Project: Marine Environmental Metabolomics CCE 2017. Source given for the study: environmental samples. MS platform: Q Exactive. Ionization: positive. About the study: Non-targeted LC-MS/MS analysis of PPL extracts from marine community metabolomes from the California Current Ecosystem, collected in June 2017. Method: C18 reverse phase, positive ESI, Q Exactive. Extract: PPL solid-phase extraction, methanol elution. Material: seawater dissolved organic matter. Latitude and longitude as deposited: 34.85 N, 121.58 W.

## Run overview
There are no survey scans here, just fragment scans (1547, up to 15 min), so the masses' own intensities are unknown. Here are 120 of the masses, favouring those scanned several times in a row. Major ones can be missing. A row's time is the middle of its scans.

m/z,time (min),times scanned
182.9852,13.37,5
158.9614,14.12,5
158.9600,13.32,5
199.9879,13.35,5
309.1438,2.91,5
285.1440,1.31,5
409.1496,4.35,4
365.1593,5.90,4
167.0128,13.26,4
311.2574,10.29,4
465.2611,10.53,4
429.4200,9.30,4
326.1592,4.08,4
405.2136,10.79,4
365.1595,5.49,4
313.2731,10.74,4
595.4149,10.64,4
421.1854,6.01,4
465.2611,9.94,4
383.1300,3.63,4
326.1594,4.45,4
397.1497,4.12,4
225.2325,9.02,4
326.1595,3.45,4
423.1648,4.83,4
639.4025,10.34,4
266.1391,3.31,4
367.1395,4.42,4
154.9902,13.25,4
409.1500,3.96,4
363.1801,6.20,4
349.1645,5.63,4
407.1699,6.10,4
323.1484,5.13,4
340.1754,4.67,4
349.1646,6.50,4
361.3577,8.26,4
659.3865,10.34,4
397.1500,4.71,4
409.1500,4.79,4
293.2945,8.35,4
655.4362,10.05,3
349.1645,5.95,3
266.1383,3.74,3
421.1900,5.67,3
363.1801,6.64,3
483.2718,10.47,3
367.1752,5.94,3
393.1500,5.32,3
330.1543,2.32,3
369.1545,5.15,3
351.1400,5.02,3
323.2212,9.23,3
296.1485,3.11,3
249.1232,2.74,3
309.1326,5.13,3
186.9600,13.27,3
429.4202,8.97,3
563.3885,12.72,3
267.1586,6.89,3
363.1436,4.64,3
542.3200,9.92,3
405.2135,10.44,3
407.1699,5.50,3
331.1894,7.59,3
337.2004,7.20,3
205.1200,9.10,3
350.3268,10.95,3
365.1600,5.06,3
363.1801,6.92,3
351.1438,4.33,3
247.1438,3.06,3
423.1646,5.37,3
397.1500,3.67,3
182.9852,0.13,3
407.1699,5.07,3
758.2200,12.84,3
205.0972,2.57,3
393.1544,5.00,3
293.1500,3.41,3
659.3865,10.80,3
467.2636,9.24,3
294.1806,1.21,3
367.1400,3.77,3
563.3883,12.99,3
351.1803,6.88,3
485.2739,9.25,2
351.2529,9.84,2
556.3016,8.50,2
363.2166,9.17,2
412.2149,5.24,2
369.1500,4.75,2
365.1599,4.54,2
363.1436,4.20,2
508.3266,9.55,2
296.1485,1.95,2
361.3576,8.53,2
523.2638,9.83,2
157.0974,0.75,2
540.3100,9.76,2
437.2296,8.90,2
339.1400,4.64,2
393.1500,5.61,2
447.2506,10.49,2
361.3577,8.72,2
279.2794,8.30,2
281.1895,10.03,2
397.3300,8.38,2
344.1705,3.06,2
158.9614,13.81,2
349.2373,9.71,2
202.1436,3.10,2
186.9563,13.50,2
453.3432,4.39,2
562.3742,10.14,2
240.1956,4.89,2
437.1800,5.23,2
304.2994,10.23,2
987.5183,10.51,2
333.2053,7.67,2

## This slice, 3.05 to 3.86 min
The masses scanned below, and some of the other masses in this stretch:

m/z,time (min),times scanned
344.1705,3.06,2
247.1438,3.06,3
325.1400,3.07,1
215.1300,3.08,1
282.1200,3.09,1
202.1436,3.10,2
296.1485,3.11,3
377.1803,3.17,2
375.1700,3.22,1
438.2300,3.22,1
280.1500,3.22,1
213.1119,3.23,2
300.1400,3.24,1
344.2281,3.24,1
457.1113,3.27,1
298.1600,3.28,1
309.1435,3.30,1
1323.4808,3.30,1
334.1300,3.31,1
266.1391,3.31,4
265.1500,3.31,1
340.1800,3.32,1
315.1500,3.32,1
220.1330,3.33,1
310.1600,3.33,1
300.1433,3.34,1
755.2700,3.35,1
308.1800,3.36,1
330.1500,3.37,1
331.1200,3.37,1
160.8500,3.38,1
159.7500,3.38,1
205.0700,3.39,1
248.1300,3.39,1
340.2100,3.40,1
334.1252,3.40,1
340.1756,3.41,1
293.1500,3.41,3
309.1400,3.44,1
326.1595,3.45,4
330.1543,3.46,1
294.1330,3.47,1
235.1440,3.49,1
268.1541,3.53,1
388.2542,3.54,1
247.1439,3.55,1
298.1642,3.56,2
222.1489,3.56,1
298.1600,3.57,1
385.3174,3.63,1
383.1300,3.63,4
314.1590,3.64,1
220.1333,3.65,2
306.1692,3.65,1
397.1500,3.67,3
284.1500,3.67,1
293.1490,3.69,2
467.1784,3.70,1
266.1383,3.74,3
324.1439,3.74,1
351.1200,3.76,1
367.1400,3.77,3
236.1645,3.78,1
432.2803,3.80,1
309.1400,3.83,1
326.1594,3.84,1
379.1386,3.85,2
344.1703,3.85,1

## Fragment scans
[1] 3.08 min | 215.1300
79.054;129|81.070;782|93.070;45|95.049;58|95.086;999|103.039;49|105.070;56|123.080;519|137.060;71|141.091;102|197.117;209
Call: Fragments with one fitting formula: 95.086 C7H11+, 81.070 C6H9+, 79.054 C6H7+. Formula: undetermined. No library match.

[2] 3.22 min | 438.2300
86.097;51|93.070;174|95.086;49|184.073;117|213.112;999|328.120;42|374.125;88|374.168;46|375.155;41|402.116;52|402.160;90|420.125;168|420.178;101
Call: Fragments with one fitting formula: 93.070 C7H9+, 86.097 C5H12N+. Ranked ion formulas (unconfirmed): C23H36NO5S+, score 0.38. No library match.

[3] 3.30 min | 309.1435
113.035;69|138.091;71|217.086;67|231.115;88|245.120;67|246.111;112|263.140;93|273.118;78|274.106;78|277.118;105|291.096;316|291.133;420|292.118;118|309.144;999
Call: Ion formula C15H21N2O5+; adduct and structure open.
Assigned peaks: 113.035 C4H5N2O2+ loss of C11H16O3; 138.091 C8H12NO+ loss of C7H9NO4; 217.086 C13H13O3+ loss of C2H8N2O2; 263.140 C14H19N2O3+ loss of CH2O2; 277.118 C14H17N2O4+ loss of CH4O; 291.133 C15H19N2O4+ loss of H2O; 292.118 C15H18NO5+ loss of NH3; 309.144 C15H21N2O5+ (precursor)

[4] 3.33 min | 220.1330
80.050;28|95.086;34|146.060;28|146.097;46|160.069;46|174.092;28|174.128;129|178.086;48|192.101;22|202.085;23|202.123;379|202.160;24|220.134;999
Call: Ion formula C13H18NO2+; adduct and structure open.
Assigned peaks: 80.050 C5H6N+ loss of C8H12O2; 95.086 C7H11+ loss of C6H7NO2; 146.060 C9H8NO+ loss of C4H10O; 146.097 C10H12N+ loss of C3H6O2; 174.092 C11H12NO+ loss of C2H6O; 174.128 C12H16N+ loss of CH2O2; 178.086 C10H12NO2+ loss of C3H6; 192.101 C11H14NO2+ loss of C2H4; 202.123 C13H16NO+ loss of H2O; 220.134 C13H18NO2+ (precursor)

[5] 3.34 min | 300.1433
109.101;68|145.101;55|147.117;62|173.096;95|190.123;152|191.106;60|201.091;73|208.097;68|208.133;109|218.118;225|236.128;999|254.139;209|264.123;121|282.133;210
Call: Likely formula C14H21NO6 ([M+H]+, ion C14H22NO6+).
Assigned peaks: 109.101 C8H13+ loss of C6H9NO6; 147.117 C11H15+ loss of C3H7NO6; 173.096 C12H13O+; 190.123 C12H16NO+ loss of C2H6O5; 191.106 C12H15O2+ loss of C2H7NO4; 201.091 C13H13O2+; 208.097 C11H14NO3+ loss of C3H8O3; 208.133 C12H18NO2+ loss of C2H4O4; 218.118 C13H16NO2+; 236.128 C13H18NO3+ loss of CH2O2 + H2O; 254.139 C13H20NO4+ loss of CH2O2; 264.123 C14H18NO4+ loss of 2 H2O; 282.133 C14H20NO5+ loss of H2O

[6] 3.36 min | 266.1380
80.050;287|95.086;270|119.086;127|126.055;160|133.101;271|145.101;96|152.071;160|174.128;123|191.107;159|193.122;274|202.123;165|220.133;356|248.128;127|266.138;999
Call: Level 3: related to the [M+H]+ ion of 3-Pyrrolidineacetic acid, 2-carboxy-4-[(1Z,3E,5R)-5-carboxy-1-methyl-1,3-hexadien-1-yl]-, (2S,3S,4S)-, CC(=CC=CC(C)C(=O)O)C1CNC(C(=O)O)C1CC(=O)O, with -CH2O2 (-46.0055 Da). Likely C14H19NO4, observed as [M+H]+. The link is tentative.
Assigned peaks: 80.050 C5H6N+ loss of C9H14O4; 95.086 C7H11+ loss of C7H9NO4; 119.086 C9H11+ loss of C5H9NO4; 126.055 C6H8NO2+ loss of C8H12O2; 152.071 C8H10NO2+ loss of C6H10O2; 174.128 C12H16N+ loss of C2H4O4; 191.107 C12H15O2+ loss of C2H5NO2; 193.122 C12H17O2+ loss of C2H3NO2; 202.123 C13H16NO+ loss of CH2O2 + H2O; 220.133 C13H18NO2+ loss of CH2O2; 248.128 C14H18NO3+ loss of H2O; 266.138 C14H20NO4+ (precursor)

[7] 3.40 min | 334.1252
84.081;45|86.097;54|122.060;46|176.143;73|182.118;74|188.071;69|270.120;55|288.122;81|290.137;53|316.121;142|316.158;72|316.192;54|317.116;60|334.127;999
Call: Best ion formula, uncertain: C15H21NNaO6+. This ion alone may not settle the call.
Assigned peaks: 84.081 C5H10N+; 86.097 C5H12N+; 122.060 C7H8NO+; 176.143 C12H18N+ loss of C3H3NaO6; 182.118 C10H16NO2+ loss of C5H5NaO4; 188.071 C11H10NO2+; 288.122 C14H19NNaO4+ loss of CH2O2; 290.137 C14H21NNaO4+ loss of CO2; 334.127 C15H21NNaO6+ (precursor)

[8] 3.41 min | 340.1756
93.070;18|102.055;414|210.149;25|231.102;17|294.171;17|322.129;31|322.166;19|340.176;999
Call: Best ion formula, uncertain: C17H26NO6+. This ion alone may not settle the call.
Assigned peaks: 93.070 C7H9+; 102.055 C4H8NO2+; 210.149 C12H20NO2+ loss of C5H6O4; 231.102 C14H15O3+; 294.171 C16H24NO4+ loss of CH2O2; 322.166 C17H24NO5+ loss of H2O; 340.176 C17H26NO6+ (precursor)

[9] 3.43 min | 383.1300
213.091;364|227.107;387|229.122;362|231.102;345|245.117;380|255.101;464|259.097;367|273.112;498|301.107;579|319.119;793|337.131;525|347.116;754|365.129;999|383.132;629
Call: Likely calcium adduct ion: CaC18H28O4Cl+.

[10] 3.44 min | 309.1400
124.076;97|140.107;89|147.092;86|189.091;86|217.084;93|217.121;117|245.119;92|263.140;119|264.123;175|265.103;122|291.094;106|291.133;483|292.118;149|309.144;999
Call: Likely calcium adduct ion: CaC10H27N3O3S+.

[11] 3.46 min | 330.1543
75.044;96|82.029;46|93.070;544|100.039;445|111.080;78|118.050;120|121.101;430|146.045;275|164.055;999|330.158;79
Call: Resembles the [M+H]+ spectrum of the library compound (CC(=CCNC(CCC(=O)O)C(=O)O)CCC=C(C)C(=O)O, m/z 314.1598); the precursor differs by +O. Likely C15H23NO7, observed as [M+H]+. Suggests an extra oxygen (hydroxylated or oxidized form).
Assigned peaks: 75.044 C3H7O2+; 93.070 C7H9+; 100.039 C4H6NO2+; 111.080 C7H11O+; 118.050 C4H8NO3+; 121.101 C9H13+; 146.045 C5H8NO4+ loss of C10H16O3; 164.055 C5H10NO5+ loss of C10H14O2; 330.158 C15H24NO7+ (precursor)

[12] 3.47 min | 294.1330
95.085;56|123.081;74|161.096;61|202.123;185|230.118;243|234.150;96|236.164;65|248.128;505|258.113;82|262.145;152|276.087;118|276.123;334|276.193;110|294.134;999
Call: Ion formula C15H20NO5+; adduct and structure open.
Assigned peaks: 95.085 C7H11+ loss of C8H9NO5; 123.081 C8H11O+ loss of C7H9NO4; 161.096 C11H13O+ loss of C4H7NO4; 202.123 C13H16NO+ loss of C2H4O4; 230.118 C14H16NO2+ loss of CH2O2 + H2O; 248.128 C14H18NO3+ loss of CH2O2; 258.113 C15H16NO3+ loss of 2 H2O; 276.123 C15H18NO4+ loss of H2O; 294.134 C15H20NO5+ (precursor)

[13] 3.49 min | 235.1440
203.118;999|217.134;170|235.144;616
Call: Likely formula C13H18N2O2 ([M+H]+, ion C13H19N2O2+).
Assigned peaks: 203.118 C12H15N2O+ loss of CH4O; 217.134 C13H17N2O+ loss of H2O; 235.144 C13H19N2O2+ (precursor)

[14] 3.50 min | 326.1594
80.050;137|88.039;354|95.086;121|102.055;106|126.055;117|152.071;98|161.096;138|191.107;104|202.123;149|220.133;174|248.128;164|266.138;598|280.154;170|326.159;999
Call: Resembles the [M+H]+ spectrum of 3-Pyrrolidineacetic acid, 2-carboxy-4-[(1Z,3E,5R)-5-carboxy-1-methyl-1,3-hexadien-1-yl]-, (2S,3S,4S)- (CC(=CC=CC(C)C(=O)O)C1CNC(C(=O)O)C1CC(=O)O, m/z 312.1442); the precursor differs by +CH2. So [M+H]+ of C16H23NO6. Reads as one more CH2 (methylated form or homolog).
Assigned peaks: 80.050 C5H6N+; 88.039 C3H6NO2+; 95.086 C7H11+; 102.055 C4H8NO2+; 126.055 C6H8NO2+; 152.071 C8H10NO2+ loss of C8H14O4; 161.096 C11H13O+ loss of C5H11NO5; 191.107 C12H15O2+ loss of C4H9NO4; 202.123 C13H16NO+ loss of C3H8O5; 220.133 C13H18NO2+ loss of C3H6O4; 248.128 C14H18NO3+ loss of C2H6O3; 266.138 C14H20NO4+ loss of C2H4O2; 280.154 C15H22NO4+ loss of CH2O2; 326.159 C16H24NO6+ (precursor)

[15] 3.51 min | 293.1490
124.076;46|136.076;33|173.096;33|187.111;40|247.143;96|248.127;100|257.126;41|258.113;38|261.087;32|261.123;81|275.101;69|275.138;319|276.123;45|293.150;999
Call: Likely formula C15H20N2O4 ([M+H]+, ion C15H21N2O4+).
Assigned peaks: 124.076 C7H10NO+ loss of C8H11NO3; 136.076 C8H10NO+ loss of C7H11NO3; 173.096 C12H13O+ loss of C3H8N2O3; 187.111 C13H15O+ loss of C2H6N2O3; 247.143 C14H19N2O2+ loss of CH2O2; 248.127 C14H18NO3+ loss of CH3NO; 258.113 C15H16NO3+ loss of H2O + NH3; 261.123 C14H17N2O3+ loss of CH4O; 275.138 C15H19N2O3+ loss of H2O; 276.123 C15H18NO4+ loss of NH3; 293.150 C15H21N2O4+ (precursor)
Ranked candidates for C15H20N2O4 [M+H]+: 0.06 Bripiodionen, CC(C)C1OC(=C2C(=O)C(CC(N)=O)N=C2O)C=CC1C; 0.05 Epiderstatin, CC1CC(C)C(O)=NC1=CC(=O)CC1CC(=O)N=C(O)C1; 0.89 not listed

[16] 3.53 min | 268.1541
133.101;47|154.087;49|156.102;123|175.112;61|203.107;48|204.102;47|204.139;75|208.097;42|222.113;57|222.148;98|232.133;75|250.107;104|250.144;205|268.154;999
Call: Best ion formula, uncertain: C14H22NO4+.
Assigned peaks: 154.087 C8H12NO2+ loss of C6H10O2; 156.102 C8H14NO2+ loss of C6H8O2; 175.112 C12H15O+ loss of C2H7NO3; 203.107 C13H15O2+; 204.102 C12H14NO2+; 204.139 C13H18NO+ loss of CH2O2 + H2O; 208.097 C11H14NO3+ loss of C3H8O; 222.113 C12H16NO3+ loss of C2H6O; 222.148 C13H20NO2+ loss of CH2O2; 232.133 C14H18NO2+ loss of 2 H2O; 250.144 C14H20NO3+ loss of H2O; 268.154 C14H22NO4+ (precursor)

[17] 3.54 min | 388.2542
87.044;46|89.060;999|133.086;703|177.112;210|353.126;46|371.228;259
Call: [M+NH4]+ of C16H34O9, probably Octaethylene glycol, OCCOCCOCCOCCOCCOCCOCCOCCO. Likely class: Organooxygen compounds.
Assigned peaks: 87.044 C4H7O2+; 89.060 C4H9O2+; 177.112 C8H17O4+; 371.228 C16H35O9+ loss of NH3
Ranked candidates for C16H34O9 [M+NH4]+: 0.90 Octaethylene glycol, OCCOCCOCCOCCOCCOCCOCCOCCO; 0.10 not listed

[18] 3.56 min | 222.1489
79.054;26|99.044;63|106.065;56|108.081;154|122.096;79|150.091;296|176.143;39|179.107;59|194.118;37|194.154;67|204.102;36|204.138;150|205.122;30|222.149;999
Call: Ion formula C13H20NO2+; adduct and structure open.
Assigned peaks: 79.054 C6H7+ loss of C7H13NO2; 99.044 C5H7O2+ loss of C8H13N; 106.065 C7H8N+ loss of C6H12O2; 108.081 C7H10N+ loss of C6H10O2; 122.096 C8H12N+ loss of C5H8O2; 150.091 C9H12NO+ loss of C4H8O; 176.143 C12H18N+ loss of CH2O2; 179.107 C11H15O2+ loss of C2H5N; 194.118 C11H16NO2+ loss of C2H4; 194.154 C12H20NO+ loss of CO; 204.138 C13H18NO+ loss of H2O; 205.122 C13H17O2+ loss of NH3; 222.149 C13H20NO2+ (precursor)

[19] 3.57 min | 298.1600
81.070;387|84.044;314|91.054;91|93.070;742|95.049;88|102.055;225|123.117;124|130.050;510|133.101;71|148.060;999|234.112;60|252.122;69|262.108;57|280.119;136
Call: Fragments with one fitting formula: 123.117 C9H15+, 102.055 C4H8NO2+, 95.049 C6H7O+, 93.070 C7H9+, 91.054 C7H7+, 84.044 C4H6NO+, 81.070 C6H9+. Formula: undetermined. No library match.

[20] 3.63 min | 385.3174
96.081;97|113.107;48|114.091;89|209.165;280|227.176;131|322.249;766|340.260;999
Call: Mass differences fit C2H7N to 340.260. Fragments with one fitting formula: 114.091 C6H12NO+, 96.081 C6H10N+. Ranked ion formulas (unconfirmed): C20H41N4O3+, score 0.28. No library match.

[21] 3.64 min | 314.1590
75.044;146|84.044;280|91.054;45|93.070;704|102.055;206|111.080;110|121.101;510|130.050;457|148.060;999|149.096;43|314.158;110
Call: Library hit: CC(=CCNC(CCC(=O)O)C(=O)O)CCC=C(C)C(=O)O; C15H23NO6; [M+H]+.
Assigned peaks: 75.044 C3H7O2+; 84.044 C4H6NO+; 91.054 C7H7+; 93.070 C7H9+; 102.055 C4H8NO2+; 111.080 C7H11O+; 121.101 C9H13+ loss of C6H11NO6; 130.050 C5H8NO3+ loss of C10H16O3; 148.060 C5H10NO4+ loss of C10H14O2; 149.096 C10H13O+ loss of C5H11NO5; 314.158 C15H24NO6+ (precursor)

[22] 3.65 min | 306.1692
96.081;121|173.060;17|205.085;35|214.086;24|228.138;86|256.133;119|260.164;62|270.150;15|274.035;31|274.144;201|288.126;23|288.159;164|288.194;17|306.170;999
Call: Likely formula C17H23NO4 ([M+H]+, ion C17H24NO4+).
Assigned peaks: 96.081 C6H10N+; 173.060 C11H9O2+ loss of C6H15NO2; 205.085 C12H13O3+ loss of C5H11NO; 228.138 C15H18NO+ loss of C2H6O3; 256.133 C16H18NO2+; 260.164 C16H22NO2+ loss of CH2O2; 270.150 C17H20NO2+ loss of 2 H2O; 274.144 C16H20NO3+ loss of CH4O; 288.159 C17H22NO3+ loss of H2O; 306.170 C17H24NO4+ (precursor)

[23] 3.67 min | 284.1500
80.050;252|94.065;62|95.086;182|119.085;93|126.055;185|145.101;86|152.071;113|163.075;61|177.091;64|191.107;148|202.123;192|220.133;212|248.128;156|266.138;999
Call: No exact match. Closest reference: 3-Pyrrolidineacetic acid, 2-carboxy-4-[(1Z,3E,5R)-5-carboxy-1-methyl-1,3-hexadien-1-yl]-, (2S,3S,4S)-, CC(=CC=CC(C)C(=O)O)C1CNC(C(=O)O)C1CC(=O)O ([M+H]+ 312.1442), shifted by -27.9949 (-CO). Formula C14H21NO5, [M+H]+. The link is tentative.
Assigned peaks: 80.050 C5H6N+; 94.065 C6H8N+ loss of C8H14O5; 95.086 C7H11+ loss of C7H11NO5; 119.085 C9H11+ loss of C5H11NO5; 126.055 C6H8NO2+ loss of C8H14O3; 152.071 C8H10NO2+ loss of C6H12O3; 163.075 C10H11O2+ loss of C4H11NO3; 177.091 C11H13O2+ loss of C3H9NO3; 191.107 C12H15O2+ loss of C2H7NO3; 202.123 C13H16NO+; 220.133 C13H18NO2+ loss of CH2O2 + H2O; 248.128 C14H18NO3+ loss of 2 H2O; 266.138 C14H20NO4+ loss of H2O

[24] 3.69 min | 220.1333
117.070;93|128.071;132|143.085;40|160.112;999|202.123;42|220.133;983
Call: Ion formula C13H18NO2+; adduct and structure open.
Assigned peaks: 117.070 C9H9+ loss of C4H9NO2; 128.071 C6H10NO2+ loss of C7H8; 143.085 C11H11+ loss of C2H7NO2; 160.112 C11H14N+ loss of C2H4O2; 202.123 C13H16NO+ loss of H2O; 220.133 C13H18NO2+ (precursor)

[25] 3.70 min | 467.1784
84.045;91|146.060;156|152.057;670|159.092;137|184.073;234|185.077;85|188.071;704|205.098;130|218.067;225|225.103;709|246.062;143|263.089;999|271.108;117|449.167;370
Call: Likely formula C21H22N8O5 ([M+H]+, ion C21H23N8O5+). Likely class: Carboxylic acids and derivatives.
Assigned peaks: 84.045 C4H6NO+; 146.060 C9H8NO+; 152.057 C5H6N5O+; 159.092 C10H11N2+; 188.071 C11H10NO2+; 218.067 C9H8N5O2+; 225.103 C14H13N2O+; 246.062 C10H8N5O3+; 263.089 C10H11N6O3+; 271.108 C15H15N2O3+ loss of C6H8N6O2; 449.167 C21H21N8O4+ loss of H2O

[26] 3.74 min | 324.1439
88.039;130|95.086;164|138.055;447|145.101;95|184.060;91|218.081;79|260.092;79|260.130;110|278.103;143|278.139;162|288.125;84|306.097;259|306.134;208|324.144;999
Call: Likely formula C16H21NO6 ([M+H]+, ion C16H22NO6+).
Assigned peaks: 88.039 C3H6NO2+; 95.086 C7H11+; 138.055 C7H8NO2+ loss of C9H14O4; 184.060 C8H10NO4+ loss of C8H12O2; 218.081 C12H12NO3+ loss of C4H10O3; 260.092 C14H14NO4+; 278.103 C14H16NO5+ loss of C2H6O; 278.139 C15H20NO4+ loss of CH2O2; 306.134 C16H20NO5+ loss of H2O; 324.144 C16H22NO6+ (precursor)

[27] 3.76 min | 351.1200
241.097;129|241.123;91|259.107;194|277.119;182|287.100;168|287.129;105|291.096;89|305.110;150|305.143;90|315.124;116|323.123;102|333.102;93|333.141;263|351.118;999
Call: Best ion formula, uncertain: C16H19N2O7+.
Assigned peaks: 241.097 C14H13N2O2+ loss of C2H6O5; 277.119 C14H17N2O4+ loss of C2H2O3; 287.100 C12H17NO7+•; 323.123 C15H19N2O6+ loss of CO; 351.118 C16H19N2O7+ (precursor)

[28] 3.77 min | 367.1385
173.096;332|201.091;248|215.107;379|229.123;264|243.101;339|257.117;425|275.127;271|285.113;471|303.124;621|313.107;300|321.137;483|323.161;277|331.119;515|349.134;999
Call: Mass differences fit 3 H2O to 313.107, CH2O2 + H2O to 303.124. Formula: undetermined. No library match.

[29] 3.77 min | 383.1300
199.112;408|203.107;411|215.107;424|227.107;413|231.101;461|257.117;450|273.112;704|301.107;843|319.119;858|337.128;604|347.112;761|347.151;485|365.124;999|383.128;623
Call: Likely calcium adduct ion: CaC18H28O4Cl+.

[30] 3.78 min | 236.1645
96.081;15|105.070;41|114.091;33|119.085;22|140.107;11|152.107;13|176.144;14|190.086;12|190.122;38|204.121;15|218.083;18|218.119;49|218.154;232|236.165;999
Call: Ion formula C14H22NO2+; adduct and structure open.
Assigned peaks: 96.081 C6H10N+ loss of C8H12O2; 105.070 C8H9+ loss of C6H13NO2; 114.091 C6H12NO+ loss of C8H10O; 119.085 C9H11+ loss of C5H11NO2; 140.107 C8H14NO+ loss of C6H8O; 152.107 C9H14NO+ loss of C5H8O; 176.144 C12H18N+ loss of C2H4O2; 190.122 C12H16NO+ loss of C2H6O; 218.154 C14H20NO+ loss of H2O; 236.165 C14H22NO2+ (precursor)

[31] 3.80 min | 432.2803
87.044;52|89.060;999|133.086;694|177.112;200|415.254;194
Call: [M+NH4]+ of C18H38O10, probably Nonaethylene glycol, OCCOCCOCCOCCOCCOCCOCCOCCOCCO.
Assigned peaks: 87.044 C4H7O2+; 89.060 C4H9O2+; 177.112 C8H17O4+; 415.254 C18H39O10+ loss of NH3
Ranked candidates for C18H38O10 [M+NH4]+: 0.88 Nonaethylene glycol, OCCOCCOCCOCCOCCOCCOCCOCCOCCO; 0.12 not listed

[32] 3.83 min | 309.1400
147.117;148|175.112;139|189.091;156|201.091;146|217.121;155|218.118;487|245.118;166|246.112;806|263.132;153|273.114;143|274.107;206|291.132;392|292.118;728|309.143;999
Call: Formula: undetermined. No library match.

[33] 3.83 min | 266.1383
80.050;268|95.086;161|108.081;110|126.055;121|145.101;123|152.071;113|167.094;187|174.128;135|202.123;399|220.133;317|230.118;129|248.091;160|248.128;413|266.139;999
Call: Ion formula C14H20NO4+; adduct and structure open.
Assigned peaks: 80.050 C5H6N+ loss of C9H14O4; 95.086 C7H11+ loss of C7H9NO4; 108.081 C7H10N+ loss of C7H10O4; 126.055 C6H8NO2+ loss of C8H12O2; 152.071 C8H10NO2+ loss of C6H10O2; 167.094 C9H13NO2+•; 174.128 C12H16N+ loss of C2H4O4; 202.123 C13H16NO+ loss of CH2O2 + H2O; 220.133 C13H18NO2+ loss of CH2O2; 230.118 C14H16NO2+ loss of 2 H2O; 248.128 C14H18NO3+ loss of H2O; 266.139 C14H20NO4+ (precursor)

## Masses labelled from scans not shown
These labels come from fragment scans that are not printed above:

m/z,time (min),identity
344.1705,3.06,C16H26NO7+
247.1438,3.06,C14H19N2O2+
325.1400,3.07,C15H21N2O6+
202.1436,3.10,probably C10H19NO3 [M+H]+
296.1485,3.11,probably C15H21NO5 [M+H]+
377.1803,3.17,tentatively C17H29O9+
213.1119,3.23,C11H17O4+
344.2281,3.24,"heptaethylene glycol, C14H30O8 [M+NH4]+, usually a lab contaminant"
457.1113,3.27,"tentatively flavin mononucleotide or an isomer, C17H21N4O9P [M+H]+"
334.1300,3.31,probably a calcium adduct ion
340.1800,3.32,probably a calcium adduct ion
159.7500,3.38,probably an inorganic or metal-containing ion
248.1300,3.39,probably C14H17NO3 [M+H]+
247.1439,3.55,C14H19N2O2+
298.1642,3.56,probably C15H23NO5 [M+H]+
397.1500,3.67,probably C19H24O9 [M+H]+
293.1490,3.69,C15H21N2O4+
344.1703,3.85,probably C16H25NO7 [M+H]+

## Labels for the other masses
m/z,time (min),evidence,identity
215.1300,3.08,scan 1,unknown
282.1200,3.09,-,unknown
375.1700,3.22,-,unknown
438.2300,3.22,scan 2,unknown
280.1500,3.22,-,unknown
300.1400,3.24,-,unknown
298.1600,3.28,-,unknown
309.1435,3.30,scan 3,C15H21N2O5+
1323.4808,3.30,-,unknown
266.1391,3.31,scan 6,probably C14H19NO4 [M+H]+
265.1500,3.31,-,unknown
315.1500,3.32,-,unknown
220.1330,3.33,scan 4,C13H18NO2+
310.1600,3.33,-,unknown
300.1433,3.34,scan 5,probably C14H21NO6 [M+H]+
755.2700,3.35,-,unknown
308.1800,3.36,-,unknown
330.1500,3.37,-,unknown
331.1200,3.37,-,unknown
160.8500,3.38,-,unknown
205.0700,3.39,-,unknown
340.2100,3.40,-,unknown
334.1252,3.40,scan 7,tentatively C15H21NNaO6+
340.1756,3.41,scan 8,tentatively C17H26NO6+
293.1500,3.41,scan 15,probably C15H20N2O4 [M+H]+
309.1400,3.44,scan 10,probably a calcium adduct ion
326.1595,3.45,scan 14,probably C16H23NO6 [M+H]+
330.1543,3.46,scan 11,probably C15H23NO7 [M+H]+
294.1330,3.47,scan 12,C15H20NO5+
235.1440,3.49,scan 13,probably C13H18N2O2 [M+H]+
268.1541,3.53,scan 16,tentatively C14H22NO4+
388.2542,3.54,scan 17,"likely Octaethylene glycol, C16H34O9 [M+NH4]+, usually a lab contaminant"
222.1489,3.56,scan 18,C13H20NO2+
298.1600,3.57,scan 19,unknown
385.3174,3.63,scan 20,unknown
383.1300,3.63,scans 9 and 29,probably a calcium adduct ion
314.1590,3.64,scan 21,"putatively CC(=CCNC(CCC(=O)O)C(=O)O)CCC=C(C)C(=O)O, C15H23NO6 [M+H]+"
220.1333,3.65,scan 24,C13H18NO2+
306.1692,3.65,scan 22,probably C17H23NO4 [M+H]+
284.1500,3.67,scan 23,probably C14H21NO5 [M+H]+
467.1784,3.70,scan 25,probably C21H22N8O5 [M+H]+
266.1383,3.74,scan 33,C14H20NO4+
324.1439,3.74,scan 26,probably C16H21NO6 [M+H]+
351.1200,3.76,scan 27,tentatively C16H19N2O7+
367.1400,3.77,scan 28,unknown
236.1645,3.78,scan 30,C14H22NO2+
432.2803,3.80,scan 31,"likely Nonaethylene glycol, C18H38O10 [M+NH4]+, usually a lab contaminant"
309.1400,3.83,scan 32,unknown
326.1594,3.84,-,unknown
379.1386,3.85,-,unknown